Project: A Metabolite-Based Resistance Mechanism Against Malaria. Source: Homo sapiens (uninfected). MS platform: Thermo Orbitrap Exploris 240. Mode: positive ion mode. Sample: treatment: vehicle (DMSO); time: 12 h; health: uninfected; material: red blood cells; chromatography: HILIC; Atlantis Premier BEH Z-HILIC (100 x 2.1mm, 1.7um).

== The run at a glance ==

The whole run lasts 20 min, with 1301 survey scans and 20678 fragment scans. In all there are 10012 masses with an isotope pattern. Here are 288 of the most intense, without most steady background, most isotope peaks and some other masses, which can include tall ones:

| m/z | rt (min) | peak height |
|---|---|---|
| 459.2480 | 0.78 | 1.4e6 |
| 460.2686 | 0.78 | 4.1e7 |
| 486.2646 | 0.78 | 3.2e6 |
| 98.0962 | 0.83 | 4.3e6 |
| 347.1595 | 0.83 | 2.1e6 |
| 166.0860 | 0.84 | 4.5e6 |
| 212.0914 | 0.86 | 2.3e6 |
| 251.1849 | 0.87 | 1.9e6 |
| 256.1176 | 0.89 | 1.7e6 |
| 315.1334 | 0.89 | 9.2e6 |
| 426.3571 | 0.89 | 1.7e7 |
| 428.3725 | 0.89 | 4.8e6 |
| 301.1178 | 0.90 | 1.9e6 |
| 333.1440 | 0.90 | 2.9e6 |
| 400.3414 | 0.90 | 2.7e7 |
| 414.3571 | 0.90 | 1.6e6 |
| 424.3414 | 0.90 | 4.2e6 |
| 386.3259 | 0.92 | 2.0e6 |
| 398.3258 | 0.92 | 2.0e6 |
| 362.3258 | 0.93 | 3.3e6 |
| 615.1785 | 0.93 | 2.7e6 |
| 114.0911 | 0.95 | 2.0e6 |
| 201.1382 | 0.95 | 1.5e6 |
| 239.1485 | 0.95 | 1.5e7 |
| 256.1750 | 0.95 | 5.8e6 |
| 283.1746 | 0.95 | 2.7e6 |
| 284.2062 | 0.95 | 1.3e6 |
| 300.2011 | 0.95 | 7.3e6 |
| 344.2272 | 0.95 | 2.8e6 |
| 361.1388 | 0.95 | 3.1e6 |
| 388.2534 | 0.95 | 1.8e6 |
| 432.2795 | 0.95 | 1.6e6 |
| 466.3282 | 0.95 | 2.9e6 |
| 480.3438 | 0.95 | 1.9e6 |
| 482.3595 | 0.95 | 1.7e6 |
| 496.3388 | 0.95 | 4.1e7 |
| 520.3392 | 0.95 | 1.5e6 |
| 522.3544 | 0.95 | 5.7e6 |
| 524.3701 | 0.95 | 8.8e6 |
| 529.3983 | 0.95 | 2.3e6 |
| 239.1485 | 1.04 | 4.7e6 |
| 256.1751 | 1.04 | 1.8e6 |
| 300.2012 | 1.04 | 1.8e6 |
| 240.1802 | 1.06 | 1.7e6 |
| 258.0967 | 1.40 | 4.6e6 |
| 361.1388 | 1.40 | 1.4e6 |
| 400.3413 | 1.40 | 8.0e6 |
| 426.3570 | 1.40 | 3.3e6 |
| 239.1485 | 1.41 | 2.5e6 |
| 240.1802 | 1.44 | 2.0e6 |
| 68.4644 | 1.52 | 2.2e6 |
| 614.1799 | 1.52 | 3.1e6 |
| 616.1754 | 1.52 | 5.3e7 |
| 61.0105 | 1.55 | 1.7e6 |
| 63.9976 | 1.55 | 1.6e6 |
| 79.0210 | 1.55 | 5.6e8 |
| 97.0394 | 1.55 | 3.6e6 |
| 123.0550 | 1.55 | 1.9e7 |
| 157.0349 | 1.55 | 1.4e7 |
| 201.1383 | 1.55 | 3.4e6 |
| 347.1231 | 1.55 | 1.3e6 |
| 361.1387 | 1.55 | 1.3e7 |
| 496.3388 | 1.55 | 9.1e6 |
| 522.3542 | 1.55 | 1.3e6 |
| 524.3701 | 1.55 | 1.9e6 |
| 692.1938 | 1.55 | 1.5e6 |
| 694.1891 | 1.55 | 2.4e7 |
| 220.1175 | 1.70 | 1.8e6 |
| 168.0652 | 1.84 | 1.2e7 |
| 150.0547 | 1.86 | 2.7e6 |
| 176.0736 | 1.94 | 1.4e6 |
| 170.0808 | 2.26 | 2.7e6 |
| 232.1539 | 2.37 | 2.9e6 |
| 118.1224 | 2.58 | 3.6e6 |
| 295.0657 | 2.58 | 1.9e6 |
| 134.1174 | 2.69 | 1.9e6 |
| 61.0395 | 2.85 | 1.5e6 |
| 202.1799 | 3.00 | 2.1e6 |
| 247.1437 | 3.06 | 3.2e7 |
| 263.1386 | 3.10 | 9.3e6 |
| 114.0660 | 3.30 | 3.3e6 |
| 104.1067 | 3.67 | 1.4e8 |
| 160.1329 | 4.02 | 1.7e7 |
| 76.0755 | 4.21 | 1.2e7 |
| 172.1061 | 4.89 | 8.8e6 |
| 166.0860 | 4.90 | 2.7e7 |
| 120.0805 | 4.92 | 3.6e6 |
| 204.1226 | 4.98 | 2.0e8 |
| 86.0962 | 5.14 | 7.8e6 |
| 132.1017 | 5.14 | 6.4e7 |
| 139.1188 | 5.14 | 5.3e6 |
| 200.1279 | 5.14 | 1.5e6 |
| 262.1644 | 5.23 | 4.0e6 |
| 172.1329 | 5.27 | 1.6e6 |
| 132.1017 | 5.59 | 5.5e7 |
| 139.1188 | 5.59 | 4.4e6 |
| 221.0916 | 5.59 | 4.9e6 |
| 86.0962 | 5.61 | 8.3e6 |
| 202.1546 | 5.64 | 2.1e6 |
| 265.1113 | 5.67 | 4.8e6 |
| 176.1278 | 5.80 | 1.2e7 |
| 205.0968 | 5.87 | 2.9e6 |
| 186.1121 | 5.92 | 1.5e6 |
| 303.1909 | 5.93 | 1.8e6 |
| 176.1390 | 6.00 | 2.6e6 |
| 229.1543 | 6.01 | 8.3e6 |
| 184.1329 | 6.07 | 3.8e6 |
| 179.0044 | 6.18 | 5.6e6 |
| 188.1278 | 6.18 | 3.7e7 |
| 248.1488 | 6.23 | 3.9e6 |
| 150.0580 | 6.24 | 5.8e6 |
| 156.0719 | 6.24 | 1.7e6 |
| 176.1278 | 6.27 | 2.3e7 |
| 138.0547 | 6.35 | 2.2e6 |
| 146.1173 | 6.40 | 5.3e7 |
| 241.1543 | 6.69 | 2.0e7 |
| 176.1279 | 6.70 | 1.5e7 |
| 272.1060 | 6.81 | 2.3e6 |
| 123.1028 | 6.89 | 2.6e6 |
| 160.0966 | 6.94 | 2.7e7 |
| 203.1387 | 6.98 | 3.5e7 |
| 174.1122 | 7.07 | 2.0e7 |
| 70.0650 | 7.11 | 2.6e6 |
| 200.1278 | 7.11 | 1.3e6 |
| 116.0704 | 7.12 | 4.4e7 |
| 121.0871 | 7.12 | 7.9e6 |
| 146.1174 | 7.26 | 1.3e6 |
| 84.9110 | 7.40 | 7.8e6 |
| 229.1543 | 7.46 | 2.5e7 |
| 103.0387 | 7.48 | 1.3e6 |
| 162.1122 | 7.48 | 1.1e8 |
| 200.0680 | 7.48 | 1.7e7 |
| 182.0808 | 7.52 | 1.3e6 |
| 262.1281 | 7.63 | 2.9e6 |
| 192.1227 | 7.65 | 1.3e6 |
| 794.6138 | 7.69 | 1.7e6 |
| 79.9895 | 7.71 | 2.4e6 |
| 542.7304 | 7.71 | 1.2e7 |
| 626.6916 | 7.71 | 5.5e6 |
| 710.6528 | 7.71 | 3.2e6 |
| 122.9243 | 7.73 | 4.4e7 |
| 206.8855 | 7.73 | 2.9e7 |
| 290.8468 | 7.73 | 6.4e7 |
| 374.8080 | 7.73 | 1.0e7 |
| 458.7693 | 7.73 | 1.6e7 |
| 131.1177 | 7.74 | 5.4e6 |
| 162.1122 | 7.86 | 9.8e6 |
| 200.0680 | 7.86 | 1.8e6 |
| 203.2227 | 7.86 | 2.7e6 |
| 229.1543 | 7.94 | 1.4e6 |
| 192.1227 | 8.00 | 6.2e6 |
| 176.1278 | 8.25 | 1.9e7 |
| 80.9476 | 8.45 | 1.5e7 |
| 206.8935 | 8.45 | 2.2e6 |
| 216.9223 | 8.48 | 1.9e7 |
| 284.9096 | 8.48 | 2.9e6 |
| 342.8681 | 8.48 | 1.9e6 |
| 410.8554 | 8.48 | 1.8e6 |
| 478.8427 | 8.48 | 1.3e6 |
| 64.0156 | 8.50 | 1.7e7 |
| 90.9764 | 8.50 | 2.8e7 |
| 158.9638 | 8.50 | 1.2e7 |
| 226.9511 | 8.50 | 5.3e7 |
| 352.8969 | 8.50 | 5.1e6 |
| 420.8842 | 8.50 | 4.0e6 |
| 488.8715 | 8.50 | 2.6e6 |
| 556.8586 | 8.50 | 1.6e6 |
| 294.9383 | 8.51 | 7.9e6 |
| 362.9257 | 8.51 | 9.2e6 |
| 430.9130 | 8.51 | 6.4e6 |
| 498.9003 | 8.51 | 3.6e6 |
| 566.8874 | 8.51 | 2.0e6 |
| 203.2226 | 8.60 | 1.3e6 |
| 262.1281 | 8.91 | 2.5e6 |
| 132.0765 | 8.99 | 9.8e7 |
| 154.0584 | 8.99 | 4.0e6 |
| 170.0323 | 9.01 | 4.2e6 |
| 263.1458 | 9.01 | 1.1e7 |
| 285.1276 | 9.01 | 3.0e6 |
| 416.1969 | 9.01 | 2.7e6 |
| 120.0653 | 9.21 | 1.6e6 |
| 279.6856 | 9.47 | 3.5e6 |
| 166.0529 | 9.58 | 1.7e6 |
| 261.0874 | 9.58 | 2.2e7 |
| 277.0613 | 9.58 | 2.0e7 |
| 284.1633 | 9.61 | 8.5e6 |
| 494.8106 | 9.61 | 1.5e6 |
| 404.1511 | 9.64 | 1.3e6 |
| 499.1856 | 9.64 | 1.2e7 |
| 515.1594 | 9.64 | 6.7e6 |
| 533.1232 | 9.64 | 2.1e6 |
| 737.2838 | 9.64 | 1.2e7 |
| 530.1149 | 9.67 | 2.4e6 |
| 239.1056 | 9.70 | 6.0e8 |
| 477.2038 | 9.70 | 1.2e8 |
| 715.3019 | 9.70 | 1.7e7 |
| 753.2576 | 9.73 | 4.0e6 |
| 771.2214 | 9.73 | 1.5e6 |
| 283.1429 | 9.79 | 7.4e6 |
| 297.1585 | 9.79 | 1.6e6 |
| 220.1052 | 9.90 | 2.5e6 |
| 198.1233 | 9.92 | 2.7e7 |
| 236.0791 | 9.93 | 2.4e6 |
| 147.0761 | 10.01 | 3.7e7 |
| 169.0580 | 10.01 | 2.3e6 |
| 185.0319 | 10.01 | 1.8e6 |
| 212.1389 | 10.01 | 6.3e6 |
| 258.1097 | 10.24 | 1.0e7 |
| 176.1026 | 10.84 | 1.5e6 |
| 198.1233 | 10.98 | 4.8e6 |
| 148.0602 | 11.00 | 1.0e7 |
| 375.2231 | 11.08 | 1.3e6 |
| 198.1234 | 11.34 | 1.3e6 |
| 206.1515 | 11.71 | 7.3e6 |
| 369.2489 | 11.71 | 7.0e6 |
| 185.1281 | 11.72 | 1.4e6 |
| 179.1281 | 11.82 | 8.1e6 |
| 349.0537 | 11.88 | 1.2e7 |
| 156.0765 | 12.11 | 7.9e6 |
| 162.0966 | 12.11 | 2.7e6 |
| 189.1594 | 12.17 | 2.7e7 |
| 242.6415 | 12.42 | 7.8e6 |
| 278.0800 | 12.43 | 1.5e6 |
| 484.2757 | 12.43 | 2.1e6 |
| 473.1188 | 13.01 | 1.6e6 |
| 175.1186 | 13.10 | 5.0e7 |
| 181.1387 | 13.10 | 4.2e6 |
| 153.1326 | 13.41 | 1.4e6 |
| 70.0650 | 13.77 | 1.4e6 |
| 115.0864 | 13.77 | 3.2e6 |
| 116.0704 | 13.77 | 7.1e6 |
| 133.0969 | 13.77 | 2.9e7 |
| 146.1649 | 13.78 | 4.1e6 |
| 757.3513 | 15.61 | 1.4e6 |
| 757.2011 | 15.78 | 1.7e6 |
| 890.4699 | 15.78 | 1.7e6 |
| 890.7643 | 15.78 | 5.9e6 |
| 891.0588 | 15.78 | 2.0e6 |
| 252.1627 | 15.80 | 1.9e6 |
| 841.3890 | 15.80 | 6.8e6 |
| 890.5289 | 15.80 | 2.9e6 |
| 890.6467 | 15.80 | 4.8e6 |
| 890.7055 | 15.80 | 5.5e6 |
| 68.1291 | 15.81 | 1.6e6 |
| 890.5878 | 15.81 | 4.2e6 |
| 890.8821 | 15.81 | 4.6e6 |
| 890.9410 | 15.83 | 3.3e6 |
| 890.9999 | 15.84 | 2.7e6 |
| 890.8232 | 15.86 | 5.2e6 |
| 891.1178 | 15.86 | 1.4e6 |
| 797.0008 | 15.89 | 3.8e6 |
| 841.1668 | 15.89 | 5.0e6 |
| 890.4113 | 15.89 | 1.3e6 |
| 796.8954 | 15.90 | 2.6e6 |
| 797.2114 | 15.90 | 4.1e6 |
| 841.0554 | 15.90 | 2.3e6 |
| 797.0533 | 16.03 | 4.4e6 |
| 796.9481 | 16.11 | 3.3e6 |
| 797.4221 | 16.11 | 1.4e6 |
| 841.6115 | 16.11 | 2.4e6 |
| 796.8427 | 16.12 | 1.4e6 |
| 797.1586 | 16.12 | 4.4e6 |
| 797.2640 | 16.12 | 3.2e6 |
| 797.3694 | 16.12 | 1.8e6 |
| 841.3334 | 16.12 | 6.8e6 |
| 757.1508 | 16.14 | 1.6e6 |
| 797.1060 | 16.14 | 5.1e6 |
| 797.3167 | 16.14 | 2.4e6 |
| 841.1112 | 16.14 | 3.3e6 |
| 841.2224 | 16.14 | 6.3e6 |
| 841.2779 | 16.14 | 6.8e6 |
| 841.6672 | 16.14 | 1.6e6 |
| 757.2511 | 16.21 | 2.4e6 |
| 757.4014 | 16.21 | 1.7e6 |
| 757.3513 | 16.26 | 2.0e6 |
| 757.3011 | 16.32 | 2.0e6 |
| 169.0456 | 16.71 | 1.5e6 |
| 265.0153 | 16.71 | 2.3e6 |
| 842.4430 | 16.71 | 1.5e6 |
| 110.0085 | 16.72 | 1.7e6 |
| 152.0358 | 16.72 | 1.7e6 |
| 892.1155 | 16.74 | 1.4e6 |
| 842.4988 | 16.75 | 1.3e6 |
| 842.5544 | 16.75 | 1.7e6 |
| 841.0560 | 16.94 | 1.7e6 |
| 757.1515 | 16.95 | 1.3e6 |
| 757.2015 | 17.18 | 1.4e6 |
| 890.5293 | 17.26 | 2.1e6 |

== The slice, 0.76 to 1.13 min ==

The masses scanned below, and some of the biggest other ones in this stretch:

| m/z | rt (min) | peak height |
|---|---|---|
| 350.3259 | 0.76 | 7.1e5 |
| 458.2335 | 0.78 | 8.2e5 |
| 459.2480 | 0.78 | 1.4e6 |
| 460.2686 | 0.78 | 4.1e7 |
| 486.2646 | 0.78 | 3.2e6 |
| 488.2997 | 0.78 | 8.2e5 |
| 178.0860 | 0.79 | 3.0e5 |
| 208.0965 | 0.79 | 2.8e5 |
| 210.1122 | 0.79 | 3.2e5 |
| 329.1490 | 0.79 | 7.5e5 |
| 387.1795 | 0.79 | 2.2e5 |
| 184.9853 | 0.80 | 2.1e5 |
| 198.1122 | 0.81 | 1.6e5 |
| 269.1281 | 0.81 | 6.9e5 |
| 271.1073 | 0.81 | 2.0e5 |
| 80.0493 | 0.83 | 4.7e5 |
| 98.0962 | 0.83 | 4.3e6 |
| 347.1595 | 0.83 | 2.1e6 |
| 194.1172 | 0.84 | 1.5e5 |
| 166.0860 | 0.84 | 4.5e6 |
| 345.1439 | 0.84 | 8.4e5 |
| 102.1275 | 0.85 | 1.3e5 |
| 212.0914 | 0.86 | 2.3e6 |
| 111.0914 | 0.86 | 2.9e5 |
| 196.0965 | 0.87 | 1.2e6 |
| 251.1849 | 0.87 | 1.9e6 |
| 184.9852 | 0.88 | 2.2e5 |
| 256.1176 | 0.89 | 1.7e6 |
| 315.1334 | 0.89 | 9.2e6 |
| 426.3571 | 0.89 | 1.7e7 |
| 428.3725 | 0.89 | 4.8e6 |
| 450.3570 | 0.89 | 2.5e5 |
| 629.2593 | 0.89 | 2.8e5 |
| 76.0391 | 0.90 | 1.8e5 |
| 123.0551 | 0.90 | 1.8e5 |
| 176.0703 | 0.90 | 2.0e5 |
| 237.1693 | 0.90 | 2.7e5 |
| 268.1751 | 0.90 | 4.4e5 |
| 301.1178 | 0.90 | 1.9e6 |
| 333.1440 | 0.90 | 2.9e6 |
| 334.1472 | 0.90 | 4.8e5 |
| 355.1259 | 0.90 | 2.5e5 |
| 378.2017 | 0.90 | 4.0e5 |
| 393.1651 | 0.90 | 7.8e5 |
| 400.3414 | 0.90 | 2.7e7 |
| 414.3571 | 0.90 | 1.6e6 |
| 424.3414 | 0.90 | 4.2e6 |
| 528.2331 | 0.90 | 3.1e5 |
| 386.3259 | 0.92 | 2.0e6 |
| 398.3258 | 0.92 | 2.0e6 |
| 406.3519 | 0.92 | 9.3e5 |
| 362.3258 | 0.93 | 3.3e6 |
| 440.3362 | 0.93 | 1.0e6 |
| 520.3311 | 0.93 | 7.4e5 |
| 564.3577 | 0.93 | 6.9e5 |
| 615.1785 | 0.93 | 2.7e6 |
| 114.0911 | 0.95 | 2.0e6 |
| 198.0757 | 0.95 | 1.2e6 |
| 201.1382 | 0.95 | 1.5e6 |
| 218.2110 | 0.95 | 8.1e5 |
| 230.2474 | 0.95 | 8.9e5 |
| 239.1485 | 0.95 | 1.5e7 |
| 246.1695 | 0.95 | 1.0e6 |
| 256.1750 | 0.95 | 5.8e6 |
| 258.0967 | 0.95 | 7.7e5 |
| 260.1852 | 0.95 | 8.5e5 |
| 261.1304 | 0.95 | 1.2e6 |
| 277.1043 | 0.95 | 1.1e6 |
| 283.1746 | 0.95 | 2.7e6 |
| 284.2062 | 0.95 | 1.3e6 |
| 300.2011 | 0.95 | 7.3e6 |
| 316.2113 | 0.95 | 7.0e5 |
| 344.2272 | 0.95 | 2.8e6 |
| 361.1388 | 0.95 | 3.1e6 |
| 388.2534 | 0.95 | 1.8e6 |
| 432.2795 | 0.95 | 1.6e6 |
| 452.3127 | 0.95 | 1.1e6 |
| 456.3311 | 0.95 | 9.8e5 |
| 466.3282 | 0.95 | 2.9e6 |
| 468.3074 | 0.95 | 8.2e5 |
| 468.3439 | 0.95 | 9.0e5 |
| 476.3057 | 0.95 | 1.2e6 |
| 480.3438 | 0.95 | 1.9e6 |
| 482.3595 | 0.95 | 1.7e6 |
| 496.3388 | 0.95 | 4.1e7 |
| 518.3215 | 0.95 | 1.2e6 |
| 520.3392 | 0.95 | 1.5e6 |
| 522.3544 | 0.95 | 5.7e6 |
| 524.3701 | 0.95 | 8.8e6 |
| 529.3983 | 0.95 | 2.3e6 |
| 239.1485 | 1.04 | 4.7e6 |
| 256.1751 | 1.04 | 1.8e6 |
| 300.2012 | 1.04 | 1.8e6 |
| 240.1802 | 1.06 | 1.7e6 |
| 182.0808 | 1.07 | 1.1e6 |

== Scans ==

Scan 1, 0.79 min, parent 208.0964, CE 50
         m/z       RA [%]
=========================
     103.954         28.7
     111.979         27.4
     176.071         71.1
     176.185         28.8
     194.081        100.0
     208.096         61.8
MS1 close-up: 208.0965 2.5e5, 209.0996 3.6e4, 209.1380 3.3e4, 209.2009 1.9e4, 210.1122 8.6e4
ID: The ion is C11H14NO3+. Confidence 0.98.
Peaks: m/z 208.096 C11H14NO3+ precursor; m/z 194.081 C10H12NO3+ (loss of CH2); m/z 176.071 C10H10NO2+ (loss of CH4O)
Chance of each structure for C11H13NO3 [M+H]+: Cantleyine, COC(=O)c1cncc2c1CC(O)C2C (0.28); not listed (0.72)

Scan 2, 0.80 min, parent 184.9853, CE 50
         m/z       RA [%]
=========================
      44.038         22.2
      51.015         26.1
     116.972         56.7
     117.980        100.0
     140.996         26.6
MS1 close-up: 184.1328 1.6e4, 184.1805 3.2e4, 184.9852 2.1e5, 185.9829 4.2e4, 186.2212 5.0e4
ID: Reads as inorganic or metal-containing ion. This scan alone may not settle the call. Confidence 0.78.

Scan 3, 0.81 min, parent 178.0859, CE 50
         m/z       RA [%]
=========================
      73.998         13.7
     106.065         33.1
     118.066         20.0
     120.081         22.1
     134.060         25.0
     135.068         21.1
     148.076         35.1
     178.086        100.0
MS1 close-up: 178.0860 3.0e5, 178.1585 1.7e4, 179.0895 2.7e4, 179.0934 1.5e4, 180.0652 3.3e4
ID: The ion is C10H12NO2+. Confidence 0.99.
Peaks: m/z 178.086 C10H12NO2+ precursor; m/z 148.076 C9H10NO+ (loss of CH2O); m/z 135.068 C8H9NO+•; m/z 134.060 C8H8NO+ (loss of C2H4O); m/z 120.081 C8H10N+ (loss of C2H2O2); m/z 118.066 C8H8N+ (loss of C2H4O2); m/z 106.065 C7H8N+ (loss of C3H4O2)
Chance of each structure for C10H11NO2 [M+H]+: 2-[4-(dimethylamino)phenyl]-2-oxoacetaldehyde, CN(C)c1ccc(C(=O)C=O)cc1 (0.07); 5-cyclopropyl-2-methoxypyridine-3-carbaldehyde, COc1ncc(C2CC2)cc1C=O (0.03); not listed (0.90)

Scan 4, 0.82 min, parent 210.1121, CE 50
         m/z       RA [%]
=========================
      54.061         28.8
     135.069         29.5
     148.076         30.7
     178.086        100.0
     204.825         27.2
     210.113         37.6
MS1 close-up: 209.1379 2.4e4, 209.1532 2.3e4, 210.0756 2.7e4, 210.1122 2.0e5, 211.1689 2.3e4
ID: The ion is C11H16NO3+. Confidence 0.98.
Peaks: m/z 210.113 C11H16NO3+ precursor; m/z 178.086 C10H12NO2+ (loss of CH4O); m/z 148.076 C9H10NO+ (loss of C2H6O2); m/z 135.069 C8H9NO+•

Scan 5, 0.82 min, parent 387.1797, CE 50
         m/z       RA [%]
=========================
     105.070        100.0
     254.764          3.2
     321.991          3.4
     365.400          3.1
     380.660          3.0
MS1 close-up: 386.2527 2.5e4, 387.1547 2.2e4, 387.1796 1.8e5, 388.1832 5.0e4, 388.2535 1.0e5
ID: The ion is C22H27O6+. Confidence 0.95.
Peaks: m/z 105.070 C8H9+
Chance of each structure for C22H26O6 [M+H]+: Cc1ccc(C2OC3COC(c4ccc(C)cc4)OC3C(C(O)CO)O2)cc1 (0.44); not listed (0.56)

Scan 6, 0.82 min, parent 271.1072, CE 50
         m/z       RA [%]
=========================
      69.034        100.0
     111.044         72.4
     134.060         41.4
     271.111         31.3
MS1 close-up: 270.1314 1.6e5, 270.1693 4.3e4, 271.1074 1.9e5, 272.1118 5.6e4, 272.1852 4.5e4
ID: The ion is C15H15N2O3+. Confidence 0.97.
Peaks: m/z 134.060 C8H8NO+ (loss of C7H7NO2); m/z 111.044 C6H7O2+ (loss of C9H8N2O); m/z 69.034 C4H5O+

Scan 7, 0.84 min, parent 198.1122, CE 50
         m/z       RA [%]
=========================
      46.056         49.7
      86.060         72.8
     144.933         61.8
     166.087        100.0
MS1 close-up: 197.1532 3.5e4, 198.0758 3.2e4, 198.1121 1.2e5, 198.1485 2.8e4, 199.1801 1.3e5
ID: The ion is C10H16NO3+. Confidence 0.93.
Peaks: m/z 166.087 C9H12NO2+ (loss of CH4O); m/z 86.060 C4H8NO+ (loss of C6H8O2)

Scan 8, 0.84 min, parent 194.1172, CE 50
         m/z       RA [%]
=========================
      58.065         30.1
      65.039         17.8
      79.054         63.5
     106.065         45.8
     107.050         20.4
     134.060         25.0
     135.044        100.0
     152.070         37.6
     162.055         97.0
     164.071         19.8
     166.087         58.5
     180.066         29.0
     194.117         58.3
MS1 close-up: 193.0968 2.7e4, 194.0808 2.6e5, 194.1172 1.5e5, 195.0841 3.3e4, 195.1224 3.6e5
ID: Precursor loses C2H4 to 166.087, C3H6 to 152.070, C3H9N to 135.044. Small ions: 166.087 C9H12NO2+, 152.070 C8H10NO2+, 106.065 C7H8N+, 79.054 C6H7+, 65.039 C5H5+, 58.065 C3H8N+. No confident formula. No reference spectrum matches. The spectrum may be mixed.

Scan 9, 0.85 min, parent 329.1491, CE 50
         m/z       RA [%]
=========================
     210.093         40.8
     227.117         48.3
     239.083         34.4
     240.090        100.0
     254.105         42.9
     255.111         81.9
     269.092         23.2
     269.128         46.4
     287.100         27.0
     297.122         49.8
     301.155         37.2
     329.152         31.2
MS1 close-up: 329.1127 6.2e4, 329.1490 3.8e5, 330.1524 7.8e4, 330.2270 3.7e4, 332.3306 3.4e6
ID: Likely formula C18H20N2O4 ([M+H]+, ion C18H21N2O4+). Confidence 0.83.
Peaks: m/z 329.152 C18H21N2O4+ precursor; m/z 301.155 C17H21N2O3+ (loss of CO); m/z 297.122 C17H17N2O3+ (loss of CH4O); m/z 269.128 C16H17N2O2+ (loss of C2H4O2); m/z 269.092 C15H13N2O3+ (loss of C3H8O); m/z 254.105 C15H14N2O2+•; m/z 240.090 C14H12N2O2+•; m/z 227.117 C14H15N2O+ (loss of C4H6O3)
Chance of each structure for C18H20N2O4 [M+H]+: C=CC1=C(C)C(=O)NC1=Cc1[nH]c(C=O)c(CCC(=O)OC)c1C (0.13); CCC1=C2CCc3c([nH]c(C=O)c3CCC(=O)OC)C=C2NC1=O (0.06); C=CC1=C(C)C(=Cc2[nH]c(C=O)c(CCC(=O)OC)c2C)NC1=O (0.05); not listed (0.76)

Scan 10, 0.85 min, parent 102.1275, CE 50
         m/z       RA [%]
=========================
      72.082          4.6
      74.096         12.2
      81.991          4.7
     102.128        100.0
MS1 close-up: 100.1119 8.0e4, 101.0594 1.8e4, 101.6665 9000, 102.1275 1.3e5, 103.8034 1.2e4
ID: Likely formula C6H15N ([M+H]+, ion C6H16N+). Confidence 0.84.
Peaks: m/z 102.128 C6H16N+ precursor; m/z 74.096 C4H12N+ (loss of C2H4); m/z 72.082 C4H10N+ (loss of C2H6)
Chance of each structure for C6H15N [M+H]+: Triethylamine, CCN(CC)CC (0.50); hexylamine, CCCCCCN (0.12); not listed (0.38)

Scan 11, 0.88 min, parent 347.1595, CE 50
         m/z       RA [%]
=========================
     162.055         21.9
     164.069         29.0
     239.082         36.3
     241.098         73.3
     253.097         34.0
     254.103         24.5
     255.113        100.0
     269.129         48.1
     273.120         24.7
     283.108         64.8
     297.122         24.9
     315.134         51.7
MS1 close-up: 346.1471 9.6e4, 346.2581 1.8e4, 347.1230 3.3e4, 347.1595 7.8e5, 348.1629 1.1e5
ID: Best ion formula, uncertain: C18H23N2O5+. Confidence 0.56.
Peaks: m/z 315.134 C17H19N2O4+ (loss of CH4O); m/z 297.122 C17H17N2O3+; m/z 283.108 C16H15N2O3+; m/z 269.129 C16H17N2O2+ (loss of C2H6O3); m/z 255.113 C15H15N2O2+ (loss of C3H8O3); m/z 253.097 C15H13N2O2+; m/z 241.098 C14H13N2O2+ (loss of C4H10O3); m/z 162.055 C9H8NO2+ (loss of C9H15NO3)

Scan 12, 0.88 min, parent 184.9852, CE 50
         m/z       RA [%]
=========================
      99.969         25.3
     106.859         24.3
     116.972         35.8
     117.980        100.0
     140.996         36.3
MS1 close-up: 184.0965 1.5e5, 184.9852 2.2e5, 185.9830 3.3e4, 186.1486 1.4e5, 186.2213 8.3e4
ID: Reads as inorganic or metal-containing ion. Confidence 0.65.

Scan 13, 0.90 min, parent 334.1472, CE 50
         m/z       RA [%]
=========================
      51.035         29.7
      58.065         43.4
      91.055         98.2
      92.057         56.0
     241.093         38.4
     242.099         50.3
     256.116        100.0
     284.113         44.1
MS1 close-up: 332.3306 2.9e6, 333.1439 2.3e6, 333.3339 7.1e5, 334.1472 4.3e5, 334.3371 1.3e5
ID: Best ion formula, uncertain: C17H21N2O5+. The selected precursor is its M+1 isotope peak. Confidence 0.89.

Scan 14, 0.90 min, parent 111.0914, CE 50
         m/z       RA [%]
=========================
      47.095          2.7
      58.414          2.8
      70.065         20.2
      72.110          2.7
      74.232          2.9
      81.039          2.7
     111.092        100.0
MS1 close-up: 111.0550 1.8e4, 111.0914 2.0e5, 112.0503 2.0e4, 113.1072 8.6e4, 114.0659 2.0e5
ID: The ion is C6H11N2+. This scan alone may not settle the call. Confidence 0.97.
Peaks: m/z 111.092 C6H11N2+ precursor; m/z 70.065 C4H8N+ (loss of C2H3N)

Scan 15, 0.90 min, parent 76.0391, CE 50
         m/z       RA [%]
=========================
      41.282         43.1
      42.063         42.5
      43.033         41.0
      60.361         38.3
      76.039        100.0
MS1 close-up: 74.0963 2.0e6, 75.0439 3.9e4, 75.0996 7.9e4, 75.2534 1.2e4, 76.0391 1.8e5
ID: Best ion formula, uncertain: C2H6NO2+. This scan alone may not settle the call. Much of the strong signal is not assigned to this ion.

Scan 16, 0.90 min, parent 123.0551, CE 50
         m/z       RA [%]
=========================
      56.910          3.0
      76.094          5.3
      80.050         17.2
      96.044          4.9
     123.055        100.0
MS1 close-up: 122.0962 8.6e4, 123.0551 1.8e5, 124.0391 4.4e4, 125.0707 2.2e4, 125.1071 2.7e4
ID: [M+H]+ of C6H6N2O; a weak lead is Isonicotinamide, NC(=O)c1ccncc1 or something close to it. Confidence 0.53.
Peaks: m/z 123.055 C6H7N2O+ precursor; m/z 96.044 C5H6NO+ (loss of HCN); m/z 80.050 C5H6N+ (loss of HNCO)

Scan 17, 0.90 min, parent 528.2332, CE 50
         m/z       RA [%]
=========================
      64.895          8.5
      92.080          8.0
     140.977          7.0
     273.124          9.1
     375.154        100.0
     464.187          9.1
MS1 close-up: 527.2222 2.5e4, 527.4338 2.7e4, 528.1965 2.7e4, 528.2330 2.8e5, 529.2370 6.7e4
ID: Best ion formula, uncertain: C27H34N3O8+. This scan alone may not settle the call. Confidence 0.75.
Peaks: m/z 375.154 C19H23N2O6+ (loss of C8H11NO2)

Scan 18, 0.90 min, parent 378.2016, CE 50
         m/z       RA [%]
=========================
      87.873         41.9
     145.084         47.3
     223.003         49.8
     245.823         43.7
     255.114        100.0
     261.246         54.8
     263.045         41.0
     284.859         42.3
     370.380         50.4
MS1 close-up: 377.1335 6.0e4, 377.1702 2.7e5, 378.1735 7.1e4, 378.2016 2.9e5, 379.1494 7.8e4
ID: Best ion formula, uncertain: C19H28N3O5+. Another ion of the same compound would help confirm this. Much of the strong signal is not assigned to this ion.

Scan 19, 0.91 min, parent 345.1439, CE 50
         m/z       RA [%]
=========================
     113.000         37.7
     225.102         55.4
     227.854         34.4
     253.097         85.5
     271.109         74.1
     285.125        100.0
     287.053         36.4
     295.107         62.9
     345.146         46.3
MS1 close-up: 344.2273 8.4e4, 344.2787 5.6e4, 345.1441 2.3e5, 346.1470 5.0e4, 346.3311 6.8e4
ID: Likely formula C18H20N2O5 ([M+H]+, ion C18H21N2O5+).

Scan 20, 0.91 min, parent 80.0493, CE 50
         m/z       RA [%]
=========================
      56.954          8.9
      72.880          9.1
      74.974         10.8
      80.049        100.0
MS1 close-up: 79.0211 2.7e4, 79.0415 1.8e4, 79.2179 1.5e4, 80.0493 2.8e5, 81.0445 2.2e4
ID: Best ion formula, uncertain: C5H6N+.

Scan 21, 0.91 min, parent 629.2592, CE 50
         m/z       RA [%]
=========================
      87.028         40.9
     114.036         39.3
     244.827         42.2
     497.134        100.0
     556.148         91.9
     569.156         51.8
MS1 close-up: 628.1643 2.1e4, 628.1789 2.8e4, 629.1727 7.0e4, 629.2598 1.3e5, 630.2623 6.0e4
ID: Best ion formula, uncertain: C34H37N4O8+. Another ion of the same compound would help confirm this. Much of the strong signal is not assigned to this ion.

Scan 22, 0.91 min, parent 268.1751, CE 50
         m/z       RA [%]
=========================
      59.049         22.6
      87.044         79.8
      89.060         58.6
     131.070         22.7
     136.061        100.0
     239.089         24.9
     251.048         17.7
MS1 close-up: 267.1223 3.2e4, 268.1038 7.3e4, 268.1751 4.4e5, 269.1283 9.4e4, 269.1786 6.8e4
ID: Best ion formula, uncertain: C11H26NO6+. Confidence 0.76.
Peaks: m/z 131.070 C6H11O3+; m/z 89.060 C4H9O2+ (loss of C7H17NO4); m/z 87.044 C4H7O2+; m/z 59.049 C3H7O+

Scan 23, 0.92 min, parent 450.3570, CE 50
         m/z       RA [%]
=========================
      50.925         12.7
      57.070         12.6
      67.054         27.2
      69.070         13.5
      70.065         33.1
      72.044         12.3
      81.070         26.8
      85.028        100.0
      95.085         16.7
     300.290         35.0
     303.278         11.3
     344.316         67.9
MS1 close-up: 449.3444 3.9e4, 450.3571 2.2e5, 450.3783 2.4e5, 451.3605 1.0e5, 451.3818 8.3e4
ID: The ion is C27H48NO4+. Confidence 1.00.
Peaks: m/z 344.316 C20H42NO3+ (loss of C7H6O); m/z 300.290 C18H38NO2+ (loss of C9H10O2); m/z 95.085 C7H11+; m/z 85.028 C4H5O2+; m/z 81.070 C6H9+; m/z 72.044 C3H6NO+; m/z 70.065 C4H8N+; m/z 69.070 C5H9+; m/z 67.054 C5H7+; m/z 57.070 C4H9+

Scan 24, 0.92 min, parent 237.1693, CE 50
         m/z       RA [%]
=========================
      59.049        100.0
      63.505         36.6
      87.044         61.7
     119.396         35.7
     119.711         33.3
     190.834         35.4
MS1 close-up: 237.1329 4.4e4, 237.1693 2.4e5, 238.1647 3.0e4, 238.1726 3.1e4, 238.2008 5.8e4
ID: Best ion formula, uncertain: C11H25O5+. Confidence 0.89.
Peaks: m/z 87.044 C4H7O2+; m/z 59.049 C3H7O+ (loss of C8H18O4)

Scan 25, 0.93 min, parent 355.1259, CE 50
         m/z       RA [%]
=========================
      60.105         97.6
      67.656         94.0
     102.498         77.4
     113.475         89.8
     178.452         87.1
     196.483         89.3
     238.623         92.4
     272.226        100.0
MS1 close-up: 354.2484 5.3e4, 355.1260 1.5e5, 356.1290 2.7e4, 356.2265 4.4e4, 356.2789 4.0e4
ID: Best ion formula, uncertain: C17H20N2NaO5+. Another ion of the same compound would help confirm this. Much of the strong signal is not assigned to this ion.

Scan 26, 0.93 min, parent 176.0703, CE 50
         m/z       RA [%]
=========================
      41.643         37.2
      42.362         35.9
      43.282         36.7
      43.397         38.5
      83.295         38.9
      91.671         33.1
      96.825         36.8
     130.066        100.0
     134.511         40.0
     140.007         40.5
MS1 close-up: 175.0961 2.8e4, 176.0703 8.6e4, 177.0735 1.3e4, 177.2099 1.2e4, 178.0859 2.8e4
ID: The ion is C10H10NO2+. This scan alone may not settle the call. Much of the strong signal is not assigned to this ion.

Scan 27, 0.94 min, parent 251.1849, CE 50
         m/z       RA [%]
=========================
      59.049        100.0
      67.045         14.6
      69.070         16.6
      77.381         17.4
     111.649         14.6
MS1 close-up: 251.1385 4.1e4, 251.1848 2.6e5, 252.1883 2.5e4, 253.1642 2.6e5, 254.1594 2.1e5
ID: The ion is C12H27O5+. Confidence 0.98.
Peaks: m/z 69.070 C5H9+; m/z 59.049 C3H7O+ (loss of C9H20O4)
Chance of each structure for C12H26O5 [M+H]+: Tetrapropylene glycol, CC(O)COC(C)COC(C)COC(C)CO (0.15); not listed (0.85)

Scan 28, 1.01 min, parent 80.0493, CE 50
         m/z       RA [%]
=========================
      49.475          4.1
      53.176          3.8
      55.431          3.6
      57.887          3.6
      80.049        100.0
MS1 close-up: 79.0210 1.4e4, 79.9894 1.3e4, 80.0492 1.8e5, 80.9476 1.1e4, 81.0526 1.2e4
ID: Best ion formula, uncertain: C5H6N+. This scan alone may not settle the call.

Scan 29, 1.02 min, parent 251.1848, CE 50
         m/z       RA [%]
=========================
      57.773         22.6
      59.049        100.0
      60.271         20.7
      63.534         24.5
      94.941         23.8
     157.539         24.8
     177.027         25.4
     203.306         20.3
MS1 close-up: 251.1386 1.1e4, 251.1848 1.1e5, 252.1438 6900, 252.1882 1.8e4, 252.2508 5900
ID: Best ion formula, uncertain: C12H27O5+. Much of the strong signal is not assigned to this ion.

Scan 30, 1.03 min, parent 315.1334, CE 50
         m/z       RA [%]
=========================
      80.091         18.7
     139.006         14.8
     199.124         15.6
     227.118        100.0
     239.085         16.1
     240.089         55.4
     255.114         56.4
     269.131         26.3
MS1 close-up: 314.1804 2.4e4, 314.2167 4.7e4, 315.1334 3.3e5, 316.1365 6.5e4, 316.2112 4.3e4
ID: The ion is C17H19N2O4+. This scan alone may not settle the call. Confidence 0.91.
Peaks: m/z 240.089 C14H12N2O2+•; m/z 227.118 C14H15N2O+ (loss of C3H4O3)

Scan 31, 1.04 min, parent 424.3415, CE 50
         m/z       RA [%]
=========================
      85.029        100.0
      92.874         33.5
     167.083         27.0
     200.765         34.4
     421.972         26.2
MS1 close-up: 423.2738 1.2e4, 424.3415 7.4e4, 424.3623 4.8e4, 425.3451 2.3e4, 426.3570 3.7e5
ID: Best ion formula, uncertain: C25H46NO4+. Much of the strong signal is not assigned to this ion.

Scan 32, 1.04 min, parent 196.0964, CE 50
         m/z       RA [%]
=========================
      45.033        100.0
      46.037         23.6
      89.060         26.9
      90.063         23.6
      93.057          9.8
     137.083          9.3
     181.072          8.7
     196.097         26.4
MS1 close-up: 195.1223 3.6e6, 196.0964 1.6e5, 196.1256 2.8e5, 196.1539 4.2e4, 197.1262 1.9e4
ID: Best ion formula, uncertain: C10H14NO3+. Confidence 0.57. The spectrum may be mixed.
Peaks: m/z 196.097 C10H14NO3+ precursor; m/z 89.060 C4H9O2+ (loss of C6H5NO); m/z 45.033 C2H5O+ (loss of C8H9NO2)

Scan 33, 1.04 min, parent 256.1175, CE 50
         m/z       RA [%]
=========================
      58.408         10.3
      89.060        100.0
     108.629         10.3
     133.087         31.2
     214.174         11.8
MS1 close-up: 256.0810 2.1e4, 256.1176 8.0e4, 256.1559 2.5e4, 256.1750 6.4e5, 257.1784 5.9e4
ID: Best ion formula, uncertain: C12H18NO5+. Confidence 0.71. The spectrum may be mixed.
Peaks: m/z 133.087 C6H13O3+ (loss of C6H5NO2); m/z 89.060 C4H9O2+ (loss of C8H9NO3)
Chance of each structure for C12H14O5 [M+NH4]+: CC=CC1=C(OC)C(=O)C(OC)=C(OC)C1=O (0.17); not listed (0.83)

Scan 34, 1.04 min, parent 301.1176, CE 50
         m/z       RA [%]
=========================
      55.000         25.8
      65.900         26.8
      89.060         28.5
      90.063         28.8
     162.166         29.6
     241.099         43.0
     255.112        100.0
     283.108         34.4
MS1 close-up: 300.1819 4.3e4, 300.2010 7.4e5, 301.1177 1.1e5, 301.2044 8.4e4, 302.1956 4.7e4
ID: Best ion formula, uncertain: C16H17N2O4+. Confidence 0.86.
Peaks: m/z 283.108 C16H15N2O3+ (loss of H2O); m/z 255.112 C15H15N2O2+ (loss of CH2O2)
Chance of each structure for C16H16N2O4 [M+H]+: Vertilecanin B methy ester, COC(=O)CNC(=O)c1ccc(C(O)c2ccccc2)cn1 (0.10); C=CCc1c(OCC(=O)O)ccc2ncn(CC=C)c(=O)c12 (0.03); not listed (0.87)

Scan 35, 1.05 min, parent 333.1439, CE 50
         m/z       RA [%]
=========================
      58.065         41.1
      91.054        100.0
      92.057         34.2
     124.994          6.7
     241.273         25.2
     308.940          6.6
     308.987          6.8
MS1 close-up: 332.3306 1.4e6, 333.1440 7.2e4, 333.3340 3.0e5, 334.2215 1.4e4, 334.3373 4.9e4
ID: Best ion formula, uncertain: C17H21N2O5+. This scan alone may not settle the call. Confidence 0.89. The spectrum may be mixed.
Peaks: m/z 91.054 C7H7+; m/z 58.065 C3H8N+

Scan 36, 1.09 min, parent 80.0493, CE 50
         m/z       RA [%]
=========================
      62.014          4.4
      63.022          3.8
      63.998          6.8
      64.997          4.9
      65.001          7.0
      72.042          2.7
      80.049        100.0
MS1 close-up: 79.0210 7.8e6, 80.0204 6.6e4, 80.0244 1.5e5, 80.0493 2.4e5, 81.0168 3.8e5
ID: Best ion formula, uncertain: C5H6N+. This scan alone may not settle the call. The spectrum may be mixed.

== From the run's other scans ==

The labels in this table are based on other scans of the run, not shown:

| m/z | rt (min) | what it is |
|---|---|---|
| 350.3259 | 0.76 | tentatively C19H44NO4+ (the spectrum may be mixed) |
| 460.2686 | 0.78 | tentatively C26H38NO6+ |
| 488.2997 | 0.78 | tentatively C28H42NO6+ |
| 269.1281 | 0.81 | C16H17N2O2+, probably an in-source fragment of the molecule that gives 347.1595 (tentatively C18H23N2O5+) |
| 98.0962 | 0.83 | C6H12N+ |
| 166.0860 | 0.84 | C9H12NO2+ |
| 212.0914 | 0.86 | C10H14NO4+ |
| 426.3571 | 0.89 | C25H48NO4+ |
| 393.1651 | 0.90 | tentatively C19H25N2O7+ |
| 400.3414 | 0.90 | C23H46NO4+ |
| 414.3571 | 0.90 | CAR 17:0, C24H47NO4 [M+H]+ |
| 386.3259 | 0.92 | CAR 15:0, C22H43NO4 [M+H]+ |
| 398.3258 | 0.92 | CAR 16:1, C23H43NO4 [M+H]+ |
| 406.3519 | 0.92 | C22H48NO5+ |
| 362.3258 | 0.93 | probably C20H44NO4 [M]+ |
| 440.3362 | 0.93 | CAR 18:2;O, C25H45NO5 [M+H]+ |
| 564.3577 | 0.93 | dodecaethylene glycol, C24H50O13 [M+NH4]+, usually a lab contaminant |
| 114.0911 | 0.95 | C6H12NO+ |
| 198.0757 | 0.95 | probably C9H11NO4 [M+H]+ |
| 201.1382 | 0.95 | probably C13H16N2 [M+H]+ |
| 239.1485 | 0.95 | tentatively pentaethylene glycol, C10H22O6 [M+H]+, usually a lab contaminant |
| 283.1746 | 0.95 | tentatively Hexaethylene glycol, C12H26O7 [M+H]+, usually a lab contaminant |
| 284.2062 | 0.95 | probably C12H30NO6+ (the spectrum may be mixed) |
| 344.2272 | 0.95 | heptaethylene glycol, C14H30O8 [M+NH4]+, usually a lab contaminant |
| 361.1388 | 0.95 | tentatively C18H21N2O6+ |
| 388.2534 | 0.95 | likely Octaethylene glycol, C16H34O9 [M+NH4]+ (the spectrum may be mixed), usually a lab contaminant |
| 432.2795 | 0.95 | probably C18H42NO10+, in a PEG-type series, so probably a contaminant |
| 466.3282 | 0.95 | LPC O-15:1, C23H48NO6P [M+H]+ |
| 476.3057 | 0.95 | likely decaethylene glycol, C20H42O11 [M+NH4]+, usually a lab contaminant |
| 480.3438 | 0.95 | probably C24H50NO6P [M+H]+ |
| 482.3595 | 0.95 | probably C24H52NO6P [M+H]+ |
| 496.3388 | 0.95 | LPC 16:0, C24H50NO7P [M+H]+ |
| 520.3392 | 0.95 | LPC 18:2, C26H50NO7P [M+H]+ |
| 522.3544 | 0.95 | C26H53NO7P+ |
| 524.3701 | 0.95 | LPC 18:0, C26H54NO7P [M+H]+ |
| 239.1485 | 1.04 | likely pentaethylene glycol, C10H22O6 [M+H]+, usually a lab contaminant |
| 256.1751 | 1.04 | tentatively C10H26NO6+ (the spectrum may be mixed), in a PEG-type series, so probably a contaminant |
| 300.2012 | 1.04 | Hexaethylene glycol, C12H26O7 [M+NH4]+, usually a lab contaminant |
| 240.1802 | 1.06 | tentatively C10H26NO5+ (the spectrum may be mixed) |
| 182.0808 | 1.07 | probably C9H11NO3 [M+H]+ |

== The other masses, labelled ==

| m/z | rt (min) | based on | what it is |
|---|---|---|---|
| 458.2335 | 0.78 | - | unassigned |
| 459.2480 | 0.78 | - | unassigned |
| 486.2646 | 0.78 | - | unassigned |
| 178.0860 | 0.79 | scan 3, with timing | C10H12NO2+, probably an in-source fragment of the molecule that gives 210.1122 (C11H16NO3+) |
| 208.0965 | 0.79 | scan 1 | C11H14NO3+ |
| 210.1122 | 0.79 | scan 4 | C11H16NO3+ |
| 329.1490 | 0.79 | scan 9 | probably C18H20N2O4 [M+H]+ |
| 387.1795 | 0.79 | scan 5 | C22H27O6+ |
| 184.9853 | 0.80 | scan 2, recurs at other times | probably an inorganic or metal-containing ion (perhaps background, or a peak's tail) |
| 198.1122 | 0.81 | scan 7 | C10H16NO3+ |
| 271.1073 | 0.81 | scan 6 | C15H15N2O3+ |
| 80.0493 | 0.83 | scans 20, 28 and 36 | tentatively C5H6N+ |
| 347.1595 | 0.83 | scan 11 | tentatively C18H23N2O5+ |
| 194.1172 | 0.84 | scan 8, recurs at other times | unassigned (perhaps background, or a peak's tail) |
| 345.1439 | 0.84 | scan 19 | probably C18H20N2O5 [M+H]+ |
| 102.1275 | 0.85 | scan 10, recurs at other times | probably C6H15N [M+H]+ (perhaps background, or a peak's tail) |
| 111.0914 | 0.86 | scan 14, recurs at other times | probably C6H11N2+ (perhaps background, or a peak's tail) |
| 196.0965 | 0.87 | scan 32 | tentatively C10H14NO3+ (the spectrum may be mixed) |
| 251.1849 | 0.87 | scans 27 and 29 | C12H27O5+ |
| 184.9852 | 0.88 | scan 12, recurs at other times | probably an inorganic or metal-containing ion (perhaps background, or a peak's tail) |
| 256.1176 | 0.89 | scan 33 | tentatively C12H18NO5+ (the spectrum may be mixed) |
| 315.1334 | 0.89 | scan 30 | probably C17H19N2O4+ |
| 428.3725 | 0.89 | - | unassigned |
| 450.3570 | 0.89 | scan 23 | C27H48NO4+ |
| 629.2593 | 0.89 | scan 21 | tentatively C34H37N4O8+ (the spectrum may be mixed) |
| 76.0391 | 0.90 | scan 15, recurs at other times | tentatively C2H6NO2+ (the spectrum may be mixed) (perhaps background, or a peak's tail) |
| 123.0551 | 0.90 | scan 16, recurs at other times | tentatively Isonicotinamide or an isomer, C6H6N2O [M+H]+ (perhaps background, or a peak's tail) |
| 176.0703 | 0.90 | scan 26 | probably C10H10NO2+ (the spectrum may be mixed) |
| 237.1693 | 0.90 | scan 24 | tentatively C11H25O5+ |
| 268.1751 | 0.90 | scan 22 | tentatively C11H26NO6+ |
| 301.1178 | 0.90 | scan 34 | tentatively C16H17N2O4+ |
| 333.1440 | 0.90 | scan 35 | tentatively C17H21N2O5+ (the spectrum may be mixed) |
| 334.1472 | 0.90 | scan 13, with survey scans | probably an isotope peak of 333.1440 |
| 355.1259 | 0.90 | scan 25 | tentatively C17H20N2NaO5+ (the spectrum may be mixed) |
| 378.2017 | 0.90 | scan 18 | tentatively C19H28N3O5+ (the spectrum may be mixed) |
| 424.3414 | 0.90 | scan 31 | tentatively C25H46NO4+ (the spectrum may be mixed) |
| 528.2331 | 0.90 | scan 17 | tentatively C27H34N3O8+ |
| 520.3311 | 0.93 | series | probably an ethoxylated polymer, in a series with steps of C2H4O |
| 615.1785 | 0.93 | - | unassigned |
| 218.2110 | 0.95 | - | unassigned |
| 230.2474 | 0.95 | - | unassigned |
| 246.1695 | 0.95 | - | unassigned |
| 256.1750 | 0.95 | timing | probably [M+NH4]+ of the molecule that gives 239.1485 (tentatively pentaethylene glycol), usually a lab contaminant |
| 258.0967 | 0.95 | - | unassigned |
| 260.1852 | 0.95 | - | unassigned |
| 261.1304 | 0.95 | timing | probably [M+Na]+ of the molecule that gives 239.1485 (tentatively pentaethylene glycol), usually a lab contaminant |
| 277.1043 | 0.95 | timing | probably [M+K]+ of the molecule that gives 239.1485 (tentatively pentaethylene glycol), usually a lab contaminant |
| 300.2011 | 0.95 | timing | probably [M+NH4]+ of the molecule that gives 283.1746 (tentatively Hexaethylene glycol), usually a lab contaminant |
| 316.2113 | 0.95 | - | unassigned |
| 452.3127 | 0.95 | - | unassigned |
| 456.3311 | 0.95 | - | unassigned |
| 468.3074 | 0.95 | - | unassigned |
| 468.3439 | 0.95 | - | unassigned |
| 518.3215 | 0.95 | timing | probably [M+Na]+ of the molecule that gives 496.3388 (LPC 16:0) |
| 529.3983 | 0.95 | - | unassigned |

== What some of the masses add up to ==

- At 0.95 min, 2 masses probably come from one molecule, LPC 16:0 (C24H50NO7P): 496.3388 [M+H]+ and 518.3215 [M+Na]+.
- At 0.95 min, 4 masses probably come from one molecule, tentatively pentaethylene glycol (C10H22O6), usually a lab contaminant: 239.1485 [M+H]+, 261.1304 [M+Na]+, 256.1750 [M+NH4]+ and 277.1043 [M+K]+.
- At 0.95 min, 2 masses probably come from one molecule, tentatively Hexaethylene glycol (C12H26O7), usually a lab contaminant: 283.1746 [M+H]+ and 300.2011 [M+NH4]+.